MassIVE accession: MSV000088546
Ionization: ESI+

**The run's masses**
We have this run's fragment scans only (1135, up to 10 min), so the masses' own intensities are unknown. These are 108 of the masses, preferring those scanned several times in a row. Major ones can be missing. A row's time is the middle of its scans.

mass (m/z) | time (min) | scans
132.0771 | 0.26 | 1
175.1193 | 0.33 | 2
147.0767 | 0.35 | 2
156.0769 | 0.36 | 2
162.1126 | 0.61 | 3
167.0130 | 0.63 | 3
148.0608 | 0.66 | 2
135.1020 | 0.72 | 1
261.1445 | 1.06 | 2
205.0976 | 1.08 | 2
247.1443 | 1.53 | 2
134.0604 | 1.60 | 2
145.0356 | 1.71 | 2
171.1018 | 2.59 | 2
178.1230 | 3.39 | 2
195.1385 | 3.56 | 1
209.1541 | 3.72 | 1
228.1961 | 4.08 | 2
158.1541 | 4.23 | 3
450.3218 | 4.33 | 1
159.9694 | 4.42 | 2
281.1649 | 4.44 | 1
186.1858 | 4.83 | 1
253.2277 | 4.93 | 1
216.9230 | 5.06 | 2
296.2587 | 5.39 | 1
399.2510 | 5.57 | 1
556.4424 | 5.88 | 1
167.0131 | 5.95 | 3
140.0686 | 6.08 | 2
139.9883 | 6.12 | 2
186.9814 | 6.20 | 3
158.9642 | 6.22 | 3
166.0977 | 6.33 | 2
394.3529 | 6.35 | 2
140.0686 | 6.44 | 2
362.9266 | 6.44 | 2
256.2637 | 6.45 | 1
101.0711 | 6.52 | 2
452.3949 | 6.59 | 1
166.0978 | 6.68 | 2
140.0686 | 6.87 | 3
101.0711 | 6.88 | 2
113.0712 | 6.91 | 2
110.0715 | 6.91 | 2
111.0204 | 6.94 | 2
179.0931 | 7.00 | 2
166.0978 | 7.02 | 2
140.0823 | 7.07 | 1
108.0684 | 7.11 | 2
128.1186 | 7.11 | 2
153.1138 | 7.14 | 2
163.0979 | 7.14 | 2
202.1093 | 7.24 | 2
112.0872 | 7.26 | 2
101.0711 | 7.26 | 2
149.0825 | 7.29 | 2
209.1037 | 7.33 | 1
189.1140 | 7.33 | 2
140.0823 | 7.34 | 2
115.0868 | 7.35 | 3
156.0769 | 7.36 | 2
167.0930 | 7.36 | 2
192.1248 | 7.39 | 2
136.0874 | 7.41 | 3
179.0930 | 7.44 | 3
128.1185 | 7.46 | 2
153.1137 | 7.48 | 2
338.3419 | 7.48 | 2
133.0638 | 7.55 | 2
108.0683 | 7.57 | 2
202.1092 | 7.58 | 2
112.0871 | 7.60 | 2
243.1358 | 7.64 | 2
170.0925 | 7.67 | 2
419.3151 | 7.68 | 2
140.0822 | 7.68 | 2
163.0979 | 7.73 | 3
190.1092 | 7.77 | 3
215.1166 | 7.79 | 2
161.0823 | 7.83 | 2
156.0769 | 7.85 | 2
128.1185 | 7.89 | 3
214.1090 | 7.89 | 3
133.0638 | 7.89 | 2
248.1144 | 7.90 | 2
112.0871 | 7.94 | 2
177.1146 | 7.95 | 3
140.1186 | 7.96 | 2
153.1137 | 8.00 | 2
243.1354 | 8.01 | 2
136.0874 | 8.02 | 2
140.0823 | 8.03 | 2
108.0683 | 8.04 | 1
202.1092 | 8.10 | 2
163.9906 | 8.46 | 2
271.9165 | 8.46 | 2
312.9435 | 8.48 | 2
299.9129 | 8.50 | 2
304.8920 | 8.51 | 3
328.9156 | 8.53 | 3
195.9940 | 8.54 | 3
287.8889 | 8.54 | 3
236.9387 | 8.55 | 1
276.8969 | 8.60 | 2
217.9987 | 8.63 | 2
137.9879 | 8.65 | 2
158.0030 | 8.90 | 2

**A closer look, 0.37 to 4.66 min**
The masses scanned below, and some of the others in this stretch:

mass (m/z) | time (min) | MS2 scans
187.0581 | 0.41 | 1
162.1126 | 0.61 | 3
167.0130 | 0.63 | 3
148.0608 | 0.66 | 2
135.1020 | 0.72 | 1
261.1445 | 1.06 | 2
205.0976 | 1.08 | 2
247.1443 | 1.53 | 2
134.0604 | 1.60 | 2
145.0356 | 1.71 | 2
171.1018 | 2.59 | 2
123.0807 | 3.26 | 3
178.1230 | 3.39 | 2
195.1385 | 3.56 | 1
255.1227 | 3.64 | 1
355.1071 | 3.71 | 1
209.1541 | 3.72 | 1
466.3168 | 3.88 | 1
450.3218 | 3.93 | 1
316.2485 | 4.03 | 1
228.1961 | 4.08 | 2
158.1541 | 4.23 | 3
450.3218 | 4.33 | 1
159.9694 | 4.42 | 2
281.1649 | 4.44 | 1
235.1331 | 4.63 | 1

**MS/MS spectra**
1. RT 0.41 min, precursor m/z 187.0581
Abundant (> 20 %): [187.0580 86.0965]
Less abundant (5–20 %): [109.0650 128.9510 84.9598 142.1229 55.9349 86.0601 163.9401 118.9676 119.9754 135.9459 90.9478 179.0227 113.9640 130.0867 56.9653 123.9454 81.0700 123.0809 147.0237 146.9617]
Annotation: No confident match or formula.

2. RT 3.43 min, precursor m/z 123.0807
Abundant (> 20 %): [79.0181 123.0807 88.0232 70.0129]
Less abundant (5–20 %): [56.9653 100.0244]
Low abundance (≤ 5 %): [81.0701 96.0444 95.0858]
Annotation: Ion C8H11O+, likely [M+H]+ of C8H10O; structure open.
Peak formulas, by exact mass:
  123.0807 C8H11O+ precursor
  79.0181 C5H3O+ (C3H8 lost)

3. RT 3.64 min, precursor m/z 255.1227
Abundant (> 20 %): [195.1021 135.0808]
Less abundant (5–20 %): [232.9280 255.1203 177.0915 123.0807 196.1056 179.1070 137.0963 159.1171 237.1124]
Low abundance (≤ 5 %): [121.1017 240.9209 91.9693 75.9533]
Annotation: Ion C13H19O5+, likely [M+H]+ of C13H18O5; structure open.
Ranked candidates for C13H18O5 [M+H]+:
  CC12OOC(O1)C1OC2(C)C2CCCCC1C2=O (6%)
  CC12CCC3CCCC4CC(=O)OC(O1)C34OO2 (6%)
  3,4-dimethyl-5-carboxyethyl-2-furanbutanoic acid, Cc1c(CCCC(=O)O)oc(CCC(=O)O)c1C (6%)
  CC1CCC2CC(=O)OC3OC4CCC1C23OO4 (4%)
  none of these (78%)
Peak formulas, by exact mass:
  255.1203 C13H19O5+ precursor
  237.1124 C13H17O4+ (H2O lost)
  195.1021 C11H15O3+ (C2H4O2 lost)
  179.1070 C11H15O2+ (C2H4O3 lost)
  177.0915 C11H13O2+ (C2H6O3 lost)
  159.1171 C12H15+ (CH4O5 lost)
  137.0963 C9H13O+
  135.0808 C9H11O+
  123.0807 C8H11O+
  121.1017 C9H13+

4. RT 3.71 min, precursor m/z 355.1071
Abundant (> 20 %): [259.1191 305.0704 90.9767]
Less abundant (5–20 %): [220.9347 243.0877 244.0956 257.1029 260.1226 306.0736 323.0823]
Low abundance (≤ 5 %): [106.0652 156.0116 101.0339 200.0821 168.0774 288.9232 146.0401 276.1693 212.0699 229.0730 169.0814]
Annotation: Ion C14H19N4O5S+, likely [M+H]+ of C14H18N4O5S; structure open.
Peak formulas, by exact mass:
  323.0823 C13H15N4O4S+ (CH4O lost)
  305.0704 C13H13N4O3S+
  259.1191 C13H15N4O2+ (CH4O3S lost)
  257.1029 C13H13N4O2+
  244.0956 C12H12N4O2+•
  243.0877 C12H11N4O2+
  200.0821 C11H10N3O+
  168.0774 C7H10N3O2+
  156.0116 C6H6NO2S+
  106.0652 C7H8N+
  101.0339 C3H5N2O2+

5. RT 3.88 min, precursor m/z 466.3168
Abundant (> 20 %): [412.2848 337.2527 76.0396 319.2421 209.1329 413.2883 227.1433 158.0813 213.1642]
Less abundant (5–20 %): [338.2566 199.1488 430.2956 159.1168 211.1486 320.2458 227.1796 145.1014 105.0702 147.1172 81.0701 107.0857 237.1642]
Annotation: Neutral formula C26H43NO6 ([M+H]+); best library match glycocholic acid, SMILES CC(CCC(O)=NCC(=O)O)C1CCC2C3C(O)CC4CC(O)CCC4(C)C3CC(O)C12C.
Peak formulas, by exact mass:
  430.2956 C26H40NO4+ (2 H2O lost)
  412.2848 C26H38NO3+ (3 H2O lost)
  337.2527 C24H33O+
  319.2421 C24H31+
  237.1642 C18H21+
  227.1796 C17H23+
  227.1433 C16H19O+
  213.1642 C16H21+
  211.1486 C16H19+
  209.1329 C16H17+
  199.1488 C15H19+
  159.1168 C12H15+
  158.0813 C7H12NO3+ (*C(C)CCC(O)=NCC(=O)O)
  147.1172 C11H15+
  145.1014 C11H13+
  107.0857 C8H11+
  105.0702 C8H9+
  81.0701 C6H9+
  76.0396 C2H6NO2+

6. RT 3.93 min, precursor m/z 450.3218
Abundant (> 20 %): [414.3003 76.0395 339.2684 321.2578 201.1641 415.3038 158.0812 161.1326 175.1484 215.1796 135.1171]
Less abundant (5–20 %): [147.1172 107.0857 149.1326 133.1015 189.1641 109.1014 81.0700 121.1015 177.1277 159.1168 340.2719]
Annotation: Level 2: Glycoursodeoxycholic acid | C26H43NO5 | [M+H]+ | CC(CCC(=O)NCC(=O)O)C1CCC2C3C(O)CC4CC(O)CCC4(C)C3CCC12C.
Peak formulas, by exact mass:
  414.3003 C26H40NO3+ (2 H2O lost)
  339.2684 C24H35O+
  321.2578 C24H33+
  215.1796 C16H23+
  201.1641 C15H21+
  189.1641 C14H21+
  177.1277 C12H17O+
  175.1484 C13H19+
  161.1326 C12H17+
  159.1168 C12H15+
  158.0812 C7H12NO3+ (*C(C)CCC(=O)NCC(=O)O)
  149.1326 C11H17+
  147.1172 C11H15+
  135.1171 C10H15+
  133.1015 C10H13+
  121.1015 C9H13+
  109.1014 C8H13+
  107.0857 C8H11+
  81.0700 C6H9+
  76.0395 C2H6NO2+

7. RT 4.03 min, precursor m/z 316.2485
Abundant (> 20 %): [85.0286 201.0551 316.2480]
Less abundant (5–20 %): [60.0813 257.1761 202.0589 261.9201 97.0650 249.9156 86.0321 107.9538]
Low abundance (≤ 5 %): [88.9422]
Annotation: Fragments are those of a acylcarnitine. Mass fits CAR 10:0, C17H33NO4, as [M+H]+. Branching and the place of the chain on the backbone are not determined.
Peak formulas, by exact mass:
  316.2480 C17H34NO4+ precursor
  257.1761 C14H25O4+ (C3H9N lost)
  97.0650 C6H9O+
  85.0286 C4H5O2+
  60.0813 C3H10N+

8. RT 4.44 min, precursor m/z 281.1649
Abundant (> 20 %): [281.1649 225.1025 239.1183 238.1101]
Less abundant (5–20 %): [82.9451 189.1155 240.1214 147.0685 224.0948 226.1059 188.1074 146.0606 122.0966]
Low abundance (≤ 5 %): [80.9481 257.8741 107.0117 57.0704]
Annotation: Best ion formula, uncertain: C18H21N2O+.
Peak formulas, by exact mass:
  281.1649 C18H21N2O+ precursor
  239.1183 C15H15N2O+ (C3H6 lost)
  238.1101 C15H14N2O+•
  225.1025 C14H13N2O+ (C4H8 lost)
  224.0948 C14H12N2O+•
  189.1155 C12H15NO+•
  188.1074 C12H14NO+ (C6H7N lost)
  147.0685 C9H9NO+•
  146.0606 C9H8NO+
  122.0966 C8H12N+
  57.0704 C4H9+

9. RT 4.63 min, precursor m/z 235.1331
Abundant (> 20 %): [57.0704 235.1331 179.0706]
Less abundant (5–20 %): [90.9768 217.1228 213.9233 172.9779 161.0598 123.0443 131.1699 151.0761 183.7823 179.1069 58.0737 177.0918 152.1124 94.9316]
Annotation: Composition C14H19O3+; not identified further.
Peak formulas, by exact mass:
  235.1331 C14H19O3+ precursor
  217.1228 C14H17O2+ (H2O lost)
  179.1069 C11H15O2+ (C3H4O lost)
  179.0706 C10H11O3+ (C4H8 lost)
  177.0918 C11H13O2+ (C3H6O lost)
  161.0598 C10H9O2+ (C4H10O lost)
  151.0761 C9H11O2+ (C5H8O lost)
  123.0443 C7H7O2+
  57.0704 C4H9+

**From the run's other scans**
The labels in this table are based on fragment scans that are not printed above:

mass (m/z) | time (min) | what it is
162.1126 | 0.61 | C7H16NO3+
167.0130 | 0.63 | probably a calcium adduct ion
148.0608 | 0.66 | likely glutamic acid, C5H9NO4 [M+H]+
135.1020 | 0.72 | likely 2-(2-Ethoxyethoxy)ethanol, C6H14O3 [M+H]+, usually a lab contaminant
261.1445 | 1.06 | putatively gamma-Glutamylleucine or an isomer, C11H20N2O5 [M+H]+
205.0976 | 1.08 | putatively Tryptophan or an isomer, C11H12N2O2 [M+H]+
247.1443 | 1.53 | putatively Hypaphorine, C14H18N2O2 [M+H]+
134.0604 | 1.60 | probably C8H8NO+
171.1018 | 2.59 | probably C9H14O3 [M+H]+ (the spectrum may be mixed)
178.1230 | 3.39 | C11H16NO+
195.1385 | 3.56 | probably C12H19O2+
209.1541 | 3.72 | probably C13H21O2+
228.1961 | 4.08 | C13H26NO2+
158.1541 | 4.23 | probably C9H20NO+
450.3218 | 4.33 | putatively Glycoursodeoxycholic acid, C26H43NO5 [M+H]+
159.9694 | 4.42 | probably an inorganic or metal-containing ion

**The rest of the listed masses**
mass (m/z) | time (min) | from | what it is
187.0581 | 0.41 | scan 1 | unassigned
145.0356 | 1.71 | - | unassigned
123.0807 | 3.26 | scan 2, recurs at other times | probably C8H10O [M+H]+ (perhaps background, or a peak's tail)
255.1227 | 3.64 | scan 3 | probably C13H18O5 [M+H]+
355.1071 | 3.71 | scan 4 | probably C14H18N4O5S [M+H]+
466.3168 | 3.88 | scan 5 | putatively glycocholic acid, C26H43NO6 [M+H]+
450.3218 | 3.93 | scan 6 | putatively Glycoursodeoxycholic acid, C26H43NO5 [M+H]+
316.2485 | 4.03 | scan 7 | CAR 10:0, C17H33NO4 [M+H]+
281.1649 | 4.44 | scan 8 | tentatively C18H21N2O+
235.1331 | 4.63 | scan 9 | C14H19O3+